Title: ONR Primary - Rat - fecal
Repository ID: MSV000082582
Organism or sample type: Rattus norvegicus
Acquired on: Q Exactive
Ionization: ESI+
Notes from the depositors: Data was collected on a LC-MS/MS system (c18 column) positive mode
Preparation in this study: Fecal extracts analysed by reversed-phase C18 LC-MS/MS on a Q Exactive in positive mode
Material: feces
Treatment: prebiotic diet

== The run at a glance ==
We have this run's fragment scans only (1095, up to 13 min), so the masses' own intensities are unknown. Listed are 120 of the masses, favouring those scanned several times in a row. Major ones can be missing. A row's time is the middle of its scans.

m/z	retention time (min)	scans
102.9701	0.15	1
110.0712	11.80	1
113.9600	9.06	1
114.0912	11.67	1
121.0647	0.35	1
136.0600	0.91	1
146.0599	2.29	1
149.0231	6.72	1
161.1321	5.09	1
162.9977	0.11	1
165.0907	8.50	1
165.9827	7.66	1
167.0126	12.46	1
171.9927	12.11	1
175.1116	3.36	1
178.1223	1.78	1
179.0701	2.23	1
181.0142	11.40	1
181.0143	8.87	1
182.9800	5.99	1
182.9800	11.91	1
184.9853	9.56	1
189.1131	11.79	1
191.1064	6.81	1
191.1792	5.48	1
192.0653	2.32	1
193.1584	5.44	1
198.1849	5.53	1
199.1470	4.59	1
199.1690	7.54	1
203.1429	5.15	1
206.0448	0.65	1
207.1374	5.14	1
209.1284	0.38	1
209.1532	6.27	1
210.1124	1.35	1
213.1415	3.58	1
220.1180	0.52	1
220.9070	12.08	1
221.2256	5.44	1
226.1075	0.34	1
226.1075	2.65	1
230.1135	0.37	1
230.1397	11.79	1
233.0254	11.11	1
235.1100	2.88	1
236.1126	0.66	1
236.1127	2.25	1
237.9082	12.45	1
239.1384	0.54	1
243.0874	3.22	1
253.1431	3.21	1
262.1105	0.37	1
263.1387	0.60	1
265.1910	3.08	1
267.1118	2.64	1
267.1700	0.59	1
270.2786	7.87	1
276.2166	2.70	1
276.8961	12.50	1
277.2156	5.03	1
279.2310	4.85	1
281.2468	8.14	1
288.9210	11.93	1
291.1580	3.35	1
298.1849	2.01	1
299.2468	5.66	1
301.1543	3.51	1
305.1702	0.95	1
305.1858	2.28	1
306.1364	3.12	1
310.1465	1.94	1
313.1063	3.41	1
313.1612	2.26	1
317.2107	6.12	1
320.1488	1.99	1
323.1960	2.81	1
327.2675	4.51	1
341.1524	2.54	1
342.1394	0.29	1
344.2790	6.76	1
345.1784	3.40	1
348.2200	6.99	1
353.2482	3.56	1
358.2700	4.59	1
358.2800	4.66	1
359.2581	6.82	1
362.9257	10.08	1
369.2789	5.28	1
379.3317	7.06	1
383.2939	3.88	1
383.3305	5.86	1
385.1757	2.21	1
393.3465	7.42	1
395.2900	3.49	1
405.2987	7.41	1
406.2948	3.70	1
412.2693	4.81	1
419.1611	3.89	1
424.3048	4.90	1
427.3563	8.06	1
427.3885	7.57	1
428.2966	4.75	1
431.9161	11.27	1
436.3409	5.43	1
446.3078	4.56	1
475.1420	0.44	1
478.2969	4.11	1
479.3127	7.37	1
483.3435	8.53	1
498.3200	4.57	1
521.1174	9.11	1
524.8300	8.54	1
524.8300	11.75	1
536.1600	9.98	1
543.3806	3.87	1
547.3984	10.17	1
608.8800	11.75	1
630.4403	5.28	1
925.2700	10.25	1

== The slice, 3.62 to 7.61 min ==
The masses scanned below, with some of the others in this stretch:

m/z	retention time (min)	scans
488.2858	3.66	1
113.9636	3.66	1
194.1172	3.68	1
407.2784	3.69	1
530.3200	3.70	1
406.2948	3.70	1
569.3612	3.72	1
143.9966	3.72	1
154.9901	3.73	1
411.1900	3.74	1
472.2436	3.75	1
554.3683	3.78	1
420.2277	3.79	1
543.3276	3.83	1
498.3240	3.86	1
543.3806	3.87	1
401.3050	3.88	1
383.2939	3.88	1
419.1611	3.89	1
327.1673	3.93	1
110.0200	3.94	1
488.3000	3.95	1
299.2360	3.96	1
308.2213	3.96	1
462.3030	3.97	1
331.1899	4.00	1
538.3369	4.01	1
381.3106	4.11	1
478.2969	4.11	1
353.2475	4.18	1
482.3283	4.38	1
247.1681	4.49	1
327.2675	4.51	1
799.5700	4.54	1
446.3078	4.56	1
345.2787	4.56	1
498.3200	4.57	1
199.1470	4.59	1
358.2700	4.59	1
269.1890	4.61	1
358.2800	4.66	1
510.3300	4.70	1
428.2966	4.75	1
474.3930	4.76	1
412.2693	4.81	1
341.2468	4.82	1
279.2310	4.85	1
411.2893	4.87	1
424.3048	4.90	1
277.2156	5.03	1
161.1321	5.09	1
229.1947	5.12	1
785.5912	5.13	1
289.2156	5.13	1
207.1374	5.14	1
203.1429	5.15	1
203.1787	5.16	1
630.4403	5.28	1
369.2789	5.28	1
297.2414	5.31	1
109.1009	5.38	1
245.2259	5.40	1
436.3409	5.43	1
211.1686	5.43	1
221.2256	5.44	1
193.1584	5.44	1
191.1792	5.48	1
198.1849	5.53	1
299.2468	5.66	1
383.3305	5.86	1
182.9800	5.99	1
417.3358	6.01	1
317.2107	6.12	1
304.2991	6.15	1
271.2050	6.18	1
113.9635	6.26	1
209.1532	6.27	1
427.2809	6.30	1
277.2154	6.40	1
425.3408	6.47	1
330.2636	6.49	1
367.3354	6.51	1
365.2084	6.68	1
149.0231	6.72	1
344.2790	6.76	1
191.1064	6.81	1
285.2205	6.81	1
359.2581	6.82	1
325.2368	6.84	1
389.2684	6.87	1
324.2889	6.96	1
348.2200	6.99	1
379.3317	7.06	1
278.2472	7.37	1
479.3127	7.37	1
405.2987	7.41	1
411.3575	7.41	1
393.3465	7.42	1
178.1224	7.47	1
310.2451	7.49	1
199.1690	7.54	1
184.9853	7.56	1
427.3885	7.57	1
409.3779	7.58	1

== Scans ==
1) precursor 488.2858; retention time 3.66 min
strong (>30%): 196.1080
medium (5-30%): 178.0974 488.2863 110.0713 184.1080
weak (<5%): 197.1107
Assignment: By mass alone: 110.0713 C5H8N3+. Tentative formulas, best first: C25H38N5O5+, score 0.11. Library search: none.

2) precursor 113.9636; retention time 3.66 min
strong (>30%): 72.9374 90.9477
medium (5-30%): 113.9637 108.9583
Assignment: Reads as iron adduct ion (FeC2H4NO+).

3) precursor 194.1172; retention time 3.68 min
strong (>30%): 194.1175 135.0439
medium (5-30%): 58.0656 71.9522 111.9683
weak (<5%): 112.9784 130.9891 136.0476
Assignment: Ion C11H16NO2+, likely [M]+ of C11H16NO2; structure open.
Assigned peaks: 194.1175 C11H16NO2+ precursor; 135.0439 C8H7O2+; 58.0656 C3H8N+
Structure candidates for C11H16NO2 [M]+, most likely first: (4-carboxyphenyl)methyl-trimethylazanium, C[N+](C)(C)Cc1ccc(C(=O)O)cc1, p=48%; (3-carboxyphenyl)methyl-trimethylazanium, C[N+](C)(C)Cc1cccc(C(=O)O)c1, p=3%; something else, p=49%

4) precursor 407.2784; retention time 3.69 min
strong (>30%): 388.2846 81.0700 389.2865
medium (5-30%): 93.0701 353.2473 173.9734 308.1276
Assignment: Ion C24H39O5+, likely [M+H]+ of C24H38O5; structure open.

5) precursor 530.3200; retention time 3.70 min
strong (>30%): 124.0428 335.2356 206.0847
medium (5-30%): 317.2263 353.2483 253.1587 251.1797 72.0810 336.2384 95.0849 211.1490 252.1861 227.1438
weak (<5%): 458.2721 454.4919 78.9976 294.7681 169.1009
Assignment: By mass alone: 95.0849 C7H11+, 72.0810 C4H10N+. No formula scored well. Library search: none.

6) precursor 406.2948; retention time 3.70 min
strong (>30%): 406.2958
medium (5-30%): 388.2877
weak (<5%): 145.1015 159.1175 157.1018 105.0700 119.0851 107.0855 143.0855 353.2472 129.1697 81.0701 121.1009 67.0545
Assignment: Tentative composition C24H40NO4+.
Assigned peaks: 406.2958 C24H40NO4+ precursor; 353.2472 C24H33O2+; 159.1175 C12H15+; 157.1018 C12H13+; 145.1015 C11H13+; 143.0855 C11H11+; 121.1009 C9H13+; 119.0851 C9H11+; 107.0855 C8H11+; 105.0700 C8H9+; 81.0701 C6H9+; 67.0545 C5H7+

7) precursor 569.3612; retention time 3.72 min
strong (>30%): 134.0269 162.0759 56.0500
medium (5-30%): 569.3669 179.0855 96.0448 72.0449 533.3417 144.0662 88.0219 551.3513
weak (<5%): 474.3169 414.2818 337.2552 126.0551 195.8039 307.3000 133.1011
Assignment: Ion C30H53N2O6S+, likely [M+H]+ of C30H52N2O6S; structure open.
Assigned peaks: 569.3669 C30H53N2O6S+ precursor; 551.3513 C30H51N2O5S+; 533.3417 C30H49N2O4S+; 337.2552 C21H37OS+; 162.0759 C6H12NO4+; 144.0662 C6H10NO3+; 134.0269 C4H8NO2S+; 126.0551 C6H8NO2+; 96.0448 C5H6NO+; 88.0219 C3H6NS+; 72.0449 C3H6NO+; 56.0500 C3H6N+

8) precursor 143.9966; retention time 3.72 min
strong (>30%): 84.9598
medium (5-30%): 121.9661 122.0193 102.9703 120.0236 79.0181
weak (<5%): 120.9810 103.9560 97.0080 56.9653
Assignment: Likely inorganic or metal-containing ion.

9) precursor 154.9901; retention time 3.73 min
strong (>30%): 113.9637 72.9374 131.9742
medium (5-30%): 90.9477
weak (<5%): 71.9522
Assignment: Likely inorganic or metal-containing ion.

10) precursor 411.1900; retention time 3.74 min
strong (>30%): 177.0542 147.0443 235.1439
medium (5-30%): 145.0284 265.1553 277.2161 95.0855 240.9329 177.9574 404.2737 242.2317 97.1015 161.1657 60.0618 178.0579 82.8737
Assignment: [M+H]+ of C23H26N2O5; best candidate, uncertain: COc1cc(C=CC(=O)NCCCCNC(=O)C=Cc2ccc(O)cc2)ccc1O.
Assigned peaks: 265.1553 C14H21N2O3+; 235.1439 C13H19N2O2+; 177.0542 C10H9O3+; 147.0443 C9H7O2+; 145.0284 C9H5O2+; 97.1015 C7H13+; 95.0855 C7H11+
Structure candidates for C23H26N2O5 [M+H]+, most likely first: COc1cc(C=CC(=O)NCCCCNC(=O)C=Cc2ccc(O)cc2)ccc1O, p=69%; Coumaroyl feruloylputrescine, COc1cc(C=CC(=O)N(CCCCN)C(=O)C=Cc2ccc(O)cc2)ccc1O, p=4%; something else, p=27%

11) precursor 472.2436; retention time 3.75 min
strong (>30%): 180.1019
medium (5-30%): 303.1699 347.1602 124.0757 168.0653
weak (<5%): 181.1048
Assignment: Ion formula C25H34N3O6+; adduct and structure open. This scan alone may not settle the call.
Assigned peaks: 347.1602 C18H23N2O5+; 303.1699 C17H23N2O3+; 180.1019 C10H14NO2+; 168.0653 C8H10NO3+; 124.0757 C7H10NO+

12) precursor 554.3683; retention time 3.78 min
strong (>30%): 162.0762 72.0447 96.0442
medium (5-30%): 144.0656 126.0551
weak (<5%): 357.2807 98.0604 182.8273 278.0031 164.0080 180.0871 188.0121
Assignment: Ion C30H52NO8+, likely [M+H]+ of C30H51NO8; structure open. Class: Steroids and steroid derivatives.
Assigned peaks: 162.0762 C6H12NO4+; 144.0656 C6H10NO3+; 126.0551 C6H8NO2+; 96.0442 C5H6NO+; 72.0447 C3H6NO+

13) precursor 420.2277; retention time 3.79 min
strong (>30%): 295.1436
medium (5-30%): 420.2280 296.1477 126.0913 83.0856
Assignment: Ion C25H30N3O3+, likely [M+H]+ of C25H29N3O3; structure open.
Assigned peaks: 420.2280 C25H30N3O3+ precursor; 295.1436 C18H19N2O2+; 126.0913 C7H12NO+; 83.0856 C6H11+

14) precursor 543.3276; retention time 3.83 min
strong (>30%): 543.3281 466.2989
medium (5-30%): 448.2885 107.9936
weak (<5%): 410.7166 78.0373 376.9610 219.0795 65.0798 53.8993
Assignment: Tentative formulas, best first: C28H51N2O4S2+, score 0.19. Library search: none.

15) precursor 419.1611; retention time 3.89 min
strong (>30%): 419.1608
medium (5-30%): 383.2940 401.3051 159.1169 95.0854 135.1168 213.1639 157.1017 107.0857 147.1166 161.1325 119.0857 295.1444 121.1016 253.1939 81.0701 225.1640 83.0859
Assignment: By mass alone: 161.1325 C12H17+, 159.1169 C12H15+, 157.1017 C12H13+, 147.1166 C11H15+, 135.1168 C10H15+, 121.1016 C9H13+, 119.0857 C9H11+, 107.0857 C8H11+, 95.0854 C7H11+, 83.0859 C6H11+, 81.0701 C6H9+. No formula scored well. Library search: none.

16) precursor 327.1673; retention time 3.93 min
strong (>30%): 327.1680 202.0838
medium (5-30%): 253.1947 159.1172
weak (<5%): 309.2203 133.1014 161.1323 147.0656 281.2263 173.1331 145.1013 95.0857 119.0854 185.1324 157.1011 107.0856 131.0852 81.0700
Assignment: By mass alone: 161.1323 C12H17+, 159.1172 C12H15+, 133.1014 C10H13+. No formula scored well. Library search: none.

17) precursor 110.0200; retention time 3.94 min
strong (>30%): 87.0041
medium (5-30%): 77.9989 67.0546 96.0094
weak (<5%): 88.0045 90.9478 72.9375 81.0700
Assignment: Likely inorganic or metal-containing ion. This scan alone may not settle the call.

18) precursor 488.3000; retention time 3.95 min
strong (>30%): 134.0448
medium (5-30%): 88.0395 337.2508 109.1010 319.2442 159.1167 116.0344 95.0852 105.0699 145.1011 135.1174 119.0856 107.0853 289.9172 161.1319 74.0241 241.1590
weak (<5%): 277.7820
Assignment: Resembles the [M+H]+ spectrum of Lith-O-Asp (CC(CCC(=O)O)C1CCC2C3CCC4CC(OC(=O)C(N)CC(=O)O)CCC4(C)C3CCC12C, m/z 492.3320); the precursor differs by -H4. Formula C28H41NO6, [M+H]+. The formula is firmer than the structure.
Assigned peaks: 161.1319 C12H17+; 159.1167 C12H15+; 145.1011 C11H13+; 135.1174 C10H15+; 134.0448 C4H8NO4+; 119.0856 C9H11+; 116.0344 C4H6NO3+; 109.1010 C8H13+; 107.0853 C8H11+; 105.0699 C8H9+; 95.0852 C7H11+; 88.0395 C3H6NO2+; 74.0241 C2H4NO2+

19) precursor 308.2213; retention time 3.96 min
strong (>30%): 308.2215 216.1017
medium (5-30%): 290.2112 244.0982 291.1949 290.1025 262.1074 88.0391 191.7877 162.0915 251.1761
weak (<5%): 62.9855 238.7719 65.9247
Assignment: Ion formula C18H30NO3+; adduct and structure open. This scan alone may not settle the call.

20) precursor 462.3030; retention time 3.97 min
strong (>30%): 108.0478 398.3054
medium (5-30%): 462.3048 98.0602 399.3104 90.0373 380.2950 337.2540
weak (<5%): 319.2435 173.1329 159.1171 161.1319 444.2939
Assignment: Tentative composition C27H44NO3S+. Another ion of the same compound would help confirm this.
Assigned peaks: 462.3048 C27H44NO3S+ precursor; 398.3054 C26H40NO2+; 380.2950 C26H38NO+; 337.2540 C24H33O+; 319.2435 C24H31+; 108.0478 C3H10NOS+; 98.0602 C5H8NO+; 90.0373 C3H8NS+

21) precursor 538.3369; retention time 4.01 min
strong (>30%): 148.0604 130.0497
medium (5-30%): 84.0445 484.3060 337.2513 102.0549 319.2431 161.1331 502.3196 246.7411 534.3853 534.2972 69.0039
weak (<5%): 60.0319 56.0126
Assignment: Ion C29H48NO8+, likely [M+H]+ of C29H47NO8; structure open.
Assigned peaks: 484.3060 C29H42NO5+; 161.1331 C12H17+; 148.0604 C5H10NO4+; 130.0497 C5H8NO3+; 102.0549 C4H8NO2+; 84.0445 C4H6NO+; 56.0126 C2H2NO+

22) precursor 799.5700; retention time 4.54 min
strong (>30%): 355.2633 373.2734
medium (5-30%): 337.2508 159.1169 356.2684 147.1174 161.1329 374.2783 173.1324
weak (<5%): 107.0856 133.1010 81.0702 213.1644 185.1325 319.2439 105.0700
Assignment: Ion formula C48H79O9+; adduct and structure open. Another ion of the same compound would help confirm this.
Assigned peaks: 373.2734 C24H37O3+; 355.2633 C24H35O2+; 173.1324 C13H17+; 161.1329 C12H17+; 159.1169 C12H15+; 147.1174 C11H15+; 133.1010 C10H13+; 107.0856 C8H11+

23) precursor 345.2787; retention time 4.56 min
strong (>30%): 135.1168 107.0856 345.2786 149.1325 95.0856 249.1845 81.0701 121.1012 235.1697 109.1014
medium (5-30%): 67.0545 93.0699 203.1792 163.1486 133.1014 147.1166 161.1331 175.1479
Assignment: Ion formula C23H37O2+; adduct and structure open. Class: Steroids and steroid derivatives.
Assigned peaks: 345.2786 C23H37O2+ precursor; 249.1845 C16H25O2+; 235.1697 C15H23O2+; 203.1792 C15H23+; 175.1479 C13H19+; 163.1486 C12H19+; 161.1331 C12H17+; 149.1325 C11H17+; 147.1166 C11H15+; 135.1168 C10H15+; 133.1014 C10H13+; 121.1012 C9H13+; 109.1014 C8H13+; 107.0856 C8H11+; 95.0856 C7H11+; 93.0699 C7H9+; 81.0701 C6H9+; 67.0545 C5H7+
Structure candidates, most likely first: CC(CCC(=O)O)C1CCC2C1CCC1C2CCC2CC(O)CCC21C as [M+H-H2O]+, p=13%; CC(CCC(=O)O)C1CCC2C3CCC4CC(O)CCC4C3CCC12C as [M+H-H2O]+, p=9%; Cardanolide, CC12CCCCC1CCC1C2CCC2(C)C(C3COC(=O)C3)CCC12 as [M+H]+, p=3%; something else, p=75%

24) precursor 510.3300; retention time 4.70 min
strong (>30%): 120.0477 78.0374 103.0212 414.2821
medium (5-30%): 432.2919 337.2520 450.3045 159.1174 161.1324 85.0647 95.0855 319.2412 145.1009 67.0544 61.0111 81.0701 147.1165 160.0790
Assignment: By mass alone: 161.1324 C12H17+, 159.1174 C12H15+, 147.1165 C11H15+, 145.1009 C11H13+, 95.0855 C7H11+, 85.0647 C5H9O+, 81.0701 C6H9+, 67.0544 C5H7+. No formula scored well. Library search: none.

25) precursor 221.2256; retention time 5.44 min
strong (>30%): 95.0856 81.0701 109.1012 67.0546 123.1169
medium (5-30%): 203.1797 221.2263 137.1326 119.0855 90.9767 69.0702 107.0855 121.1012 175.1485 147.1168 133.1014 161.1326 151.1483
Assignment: Ion formula C16H29+; adduct and structure open.
Assigned peaks: 221.2263 C16H29+ precursor; 151.1483 C11H19+; 137.1326 C10H17+; 123.1169 C9H15+; 121.1012 C9H13+; 109.1012 C8H13+; 107.0855 C8H11+; 95.0856 C7H11+; 81.0701 C6H9+; 69.0702 C5H9+; 67.0546 C5H7+

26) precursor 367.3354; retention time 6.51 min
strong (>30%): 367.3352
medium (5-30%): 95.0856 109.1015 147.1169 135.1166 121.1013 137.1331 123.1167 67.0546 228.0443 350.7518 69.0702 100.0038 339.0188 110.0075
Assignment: Tentative composition C27H43+.
Assigned peaks: 367.3352 C27H43+ precursor; 147.1169 C11H15+; 137.1331 C10H17+; 135.1166 C10H15+; 123.1167 C9H15+; 121.1013 C9H13+; 109.1015 C8H13+; 95.0856 C7H11+; 69.0702 C5H9+; 67.0546 C5H7+

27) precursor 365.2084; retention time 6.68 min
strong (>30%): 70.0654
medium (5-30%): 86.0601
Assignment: By mass alone: 86.0601 C4H8NO+, 70.0654 C4H8N+. Possible markers: 70.0654 (proline immonium). No formula scored well. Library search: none.

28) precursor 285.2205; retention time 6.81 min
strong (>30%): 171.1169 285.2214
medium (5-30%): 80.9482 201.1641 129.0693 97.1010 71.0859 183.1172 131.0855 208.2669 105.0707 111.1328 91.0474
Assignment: Ion formula C20H29O+; adduct and structure open.
Assigned peaks: 285.2214 C20H29O+ precursor; 201.1641 C15H21+; 183.1172 C14H15+; 171.1169 C13H15+; 131.0855 C10H11+; 129.0693 C10H9+; 105.0707 C8H9+; 97.1010 C7H13+; 71.0859 C5H11+
Structure candidates for C20H30O2 [M+H-H2O]+, most likely first: Daturabietatriene, CC(C)(O)c1ccc2c(c1)CCC1C(C)(CO)CCCC21C, p=15%; 7alpha-hydroxydehydroabietinol, CC(C)c1ccc2c(c1)C(O)CC1C(C)(CO)CCCC21C, p=4%; CC(C)(C)c1ccc2c(c1)C(O)CC1C(C)(O)CCCC21C, p=3%; something else, p=78%

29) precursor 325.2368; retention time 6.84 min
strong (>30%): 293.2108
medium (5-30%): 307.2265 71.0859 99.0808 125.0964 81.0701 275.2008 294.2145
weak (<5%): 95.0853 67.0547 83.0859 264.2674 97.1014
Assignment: A weak lead: FA 18:3;O2 methyl ester, C19H32O4, [M+H]+.
Assigned peaks: 307.2265 C19H31O3+; 293.2108 C18H29O3+; 275.2008 C18H27O2+; 125.0964 C8H13O+; 99.0808 C6H11O+; 95.0853 C7H11+; 81.0701 C6H9+; 71.0859 C5H11+

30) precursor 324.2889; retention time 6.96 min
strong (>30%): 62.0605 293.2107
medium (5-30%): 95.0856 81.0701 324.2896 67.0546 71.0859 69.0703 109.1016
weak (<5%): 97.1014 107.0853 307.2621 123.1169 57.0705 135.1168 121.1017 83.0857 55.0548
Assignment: [M+H]+ of NAE 18:2, C20H37NO2 (rule-based lipid annotation). Double-bond position and branching are not determined.
Assigned peaks: 324.2896 C20H38NO2+ precursor; 307.2621 C20H35O2+; 109.1016 C8H13+; 107.0853 C8H11+; 97.1014 C7H13+; 95.0856 C7H11+; 81.0701 C6H9+; 71.0859 C5H11+; 69.0703 C5H9+; 67.0546 C5H7+; 62.0605 C2H8NO+

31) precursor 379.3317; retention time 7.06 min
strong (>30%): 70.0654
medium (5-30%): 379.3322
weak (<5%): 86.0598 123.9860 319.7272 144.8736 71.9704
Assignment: Tentative composition C23H43N2O2+.
Assigned peaks: 379.3322 C23H43N2O2+ precursor; 86.0598 C4H8NO+; 70.0654 C4H8N+

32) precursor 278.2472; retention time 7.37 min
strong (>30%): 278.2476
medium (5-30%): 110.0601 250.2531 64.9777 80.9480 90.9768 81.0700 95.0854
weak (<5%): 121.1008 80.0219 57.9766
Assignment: Ion formula C18H32NO+; adduct and structure open.
Assigned peaks: 278.2476 C18H32NO+ precursor; 250.2531 C17H32N+; 121.1008 C9H13+; 110.0601 C6H8NO+; 95.0854 C7H11+; 81.0700 C6H9+
Structure candidates for C18H31NO [M+H]+, most likely first: 5-tridecyl-1H-pyrrole-2-carbaldehyde, CCCCCCCCCCCCCc1ccc(C=O)[nH]1, p=22%; something else, p=78%

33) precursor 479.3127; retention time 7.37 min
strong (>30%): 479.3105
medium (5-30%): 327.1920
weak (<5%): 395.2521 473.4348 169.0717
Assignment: Ion formula C29H44NaO4+; adduct and structure open.
Assigned peaks: 479.3105 C29H44NaO4+ precursor; 327.1920 C19H28NaO3+
Structure candidates for C29H44O4 [M+Na]+, most likely first: Callystatin A, CCC(C=CC1CC=CC(=O)O1)=CC(C)CC=CC(C)=CC(C)C(=O)C(C)C(O)C(C)CC, p=11%; something else, p=89%

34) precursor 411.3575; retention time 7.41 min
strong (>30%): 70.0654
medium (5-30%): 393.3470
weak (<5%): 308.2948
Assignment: Ion formula C24H47N2O3+; adduct and structure open.
Assigned peaks: 393.3470 C24H45N2O2+; 308.2948 C20H38NO+; 70.0654 C4H8N+

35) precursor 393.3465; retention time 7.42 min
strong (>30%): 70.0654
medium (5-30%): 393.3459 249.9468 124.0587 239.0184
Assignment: Ion formula C24H45N2O2+; adduct and structure open.
Assigned peaks: 393.3459 C24H45N2O2+ precursor; 70.0654 C4H8N+

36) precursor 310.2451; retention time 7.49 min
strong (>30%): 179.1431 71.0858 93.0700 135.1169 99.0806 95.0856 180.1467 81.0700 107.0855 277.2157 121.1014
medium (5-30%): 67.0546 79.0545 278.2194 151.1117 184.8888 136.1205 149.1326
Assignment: A weak lead: FA 18:3;O methyl ester, C19H32O3, [M+H]+. What was isolated is the M+1 isotope of that ion.

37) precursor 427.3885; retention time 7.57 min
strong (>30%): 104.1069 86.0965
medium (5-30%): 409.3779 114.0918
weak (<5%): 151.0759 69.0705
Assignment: Ion C25H51N2O3+, likely [M+H]+ of C25H50N2O3; structure open. Class: Carboxylic acids and derivatives.
Assigned peaks: 409.3779 C25H49N2O2+; 151.0759 C9H11O2+; 114.0918 C6H12NO+; 104.1069 C5H14NO+; 86.0965 C5H12N+

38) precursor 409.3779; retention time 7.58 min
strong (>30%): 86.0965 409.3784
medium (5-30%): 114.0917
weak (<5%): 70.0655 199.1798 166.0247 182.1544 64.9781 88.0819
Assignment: Elutes with scan 37, and together they fit one molecule, C25H50N2O3, as [M+H]+ there and [M+H-H2O]+ here. So this ion is probably C25H49N2O2+.
Assigned peaks: 409.3784 C25H49N2O2+ precursor; 199.1798 C11H23N2O+; 114.0917 C6H12NO+; 86.0965 C5H12N+; 70.0655 C4H8N+

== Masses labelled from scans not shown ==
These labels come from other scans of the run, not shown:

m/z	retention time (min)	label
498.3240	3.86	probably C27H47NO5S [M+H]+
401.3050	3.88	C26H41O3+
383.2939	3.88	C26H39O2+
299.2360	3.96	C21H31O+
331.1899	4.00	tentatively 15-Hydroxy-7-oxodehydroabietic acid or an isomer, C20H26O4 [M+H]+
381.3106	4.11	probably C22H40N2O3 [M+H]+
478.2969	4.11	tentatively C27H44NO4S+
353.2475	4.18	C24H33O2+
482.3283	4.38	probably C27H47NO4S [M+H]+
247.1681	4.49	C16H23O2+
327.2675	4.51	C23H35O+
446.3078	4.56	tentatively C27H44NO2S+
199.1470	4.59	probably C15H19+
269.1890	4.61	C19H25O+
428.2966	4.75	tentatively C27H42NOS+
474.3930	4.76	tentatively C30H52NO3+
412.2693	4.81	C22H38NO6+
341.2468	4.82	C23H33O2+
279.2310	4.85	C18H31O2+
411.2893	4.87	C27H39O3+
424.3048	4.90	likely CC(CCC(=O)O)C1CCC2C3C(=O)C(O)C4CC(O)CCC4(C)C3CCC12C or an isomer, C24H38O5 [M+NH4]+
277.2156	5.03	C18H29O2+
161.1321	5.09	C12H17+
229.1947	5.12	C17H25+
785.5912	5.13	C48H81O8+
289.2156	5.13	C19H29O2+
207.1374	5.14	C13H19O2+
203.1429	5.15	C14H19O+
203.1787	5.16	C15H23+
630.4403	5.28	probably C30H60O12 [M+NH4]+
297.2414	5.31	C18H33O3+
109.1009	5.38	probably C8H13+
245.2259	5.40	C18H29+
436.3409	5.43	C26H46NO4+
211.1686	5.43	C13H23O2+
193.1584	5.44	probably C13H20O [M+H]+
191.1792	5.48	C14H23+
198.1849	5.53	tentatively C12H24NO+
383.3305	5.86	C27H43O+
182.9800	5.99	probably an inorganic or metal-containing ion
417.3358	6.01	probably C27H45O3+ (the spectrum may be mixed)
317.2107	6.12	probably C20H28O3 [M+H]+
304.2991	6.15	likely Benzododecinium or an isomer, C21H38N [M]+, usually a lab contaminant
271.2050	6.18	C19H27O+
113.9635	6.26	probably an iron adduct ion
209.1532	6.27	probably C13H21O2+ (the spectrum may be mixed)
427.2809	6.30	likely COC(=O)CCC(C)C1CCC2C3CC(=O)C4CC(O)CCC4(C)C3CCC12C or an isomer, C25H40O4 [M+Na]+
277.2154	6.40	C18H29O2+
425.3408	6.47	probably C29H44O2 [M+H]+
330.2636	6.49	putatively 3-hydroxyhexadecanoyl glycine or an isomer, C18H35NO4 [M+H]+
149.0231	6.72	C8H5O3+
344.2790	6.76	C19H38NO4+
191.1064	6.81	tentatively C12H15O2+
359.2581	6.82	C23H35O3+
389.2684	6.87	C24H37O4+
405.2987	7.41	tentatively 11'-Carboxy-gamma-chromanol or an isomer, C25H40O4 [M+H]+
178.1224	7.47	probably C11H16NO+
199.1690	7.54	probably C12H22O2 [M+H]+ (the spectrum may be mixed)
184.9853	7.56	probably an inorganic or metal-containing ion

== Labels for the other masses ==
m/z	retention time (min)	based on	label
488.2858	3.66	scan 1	unlabelled
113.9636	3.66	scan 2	probably an iron adduct ion
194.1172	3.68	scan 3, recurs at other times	probably C11H16NO2 [M]+ (perhaps background, or a peak's tail)
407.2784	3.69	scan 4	probably C24H38O5 [M+H]+
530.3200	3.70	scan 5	unlabelled
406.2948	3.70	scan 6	tentatively C24H40NO4+
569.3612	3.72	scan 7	probably C30H52N2O6S [M+H]+
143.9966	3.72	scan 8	probably an inorganic or metal-containing ion
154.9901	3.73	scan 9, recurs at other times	probably an inorganic or metal-containing ion (perhaps background, or a peak's tail)
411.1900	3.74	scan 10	tentatively COc1cc(C=CC(=O)NCCCCNC(=O)C=Cc2ccc(O)cc2)ccc1O, C23H26N2O5 [M+H]+
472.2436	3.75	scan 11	probably C25H34N3O6+
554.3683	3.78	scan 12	probably C30H51NO8 [M+H]+
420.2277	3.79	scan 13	probably C25H29N3O3 [M+H]+
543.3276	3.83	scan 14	unlabelled
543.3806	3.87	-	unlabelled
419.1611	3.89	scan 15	unlabelled
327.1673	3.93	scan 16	unlabelled
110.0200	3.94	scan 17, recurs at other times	probably an inorganic or metal-containing ion (perhaps background, or a peak's tail)
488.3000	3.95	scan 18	probably C28H41NO6 [M+H]+
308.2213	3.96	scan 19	probably C18H30NO3+
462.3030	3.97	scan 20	tentatively C27H44NO3S+
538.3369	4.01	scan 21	probably C29H47NO8 [M+H]+
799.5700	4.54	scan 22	probably C48H79O9+
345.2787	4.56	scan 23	C23H37O2+
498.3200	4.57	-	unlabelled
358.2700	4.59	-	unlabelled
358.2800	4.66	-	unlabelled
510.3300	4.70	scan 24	unlabelled
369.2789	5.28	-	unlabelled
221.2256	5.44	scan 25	C16H29+
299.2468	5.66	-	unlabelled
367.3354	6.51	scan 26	tentatively C27H43+
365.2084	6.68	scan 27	unlabelled
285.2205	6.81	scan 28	C20H29O+
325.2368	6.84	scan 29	tentatively FA 18:3;O2 methyl ester, C19H32O4 [M+H]+
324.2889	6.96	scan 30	NAE 18:2, C20H37NO2 [M+H]+
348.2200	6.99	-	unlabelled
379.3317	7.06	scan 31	tentatively C23H43N2O2+
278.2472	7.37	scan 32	C18H32NO+
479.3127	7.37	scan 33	C29H44NaO4+
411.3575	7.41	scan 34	C24H47N2O3+
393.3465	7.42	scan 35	C24H45N2O2+
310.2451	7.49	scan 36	perhaps an isotope peak of C19H33O3+
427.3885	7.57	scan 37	probably C25H50N2O3 [M+H]+
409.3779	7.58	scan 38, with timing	probably [M+H-H2O]+ of the molecule that gives 427.3885 (C25H50N2O3)

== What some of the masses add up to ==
- At 7.57 min, 2 masses probably come from one molecule, C25H50N2O3: 427.3885 [M+H]+ and 409.3779 [M+H-H2O]+.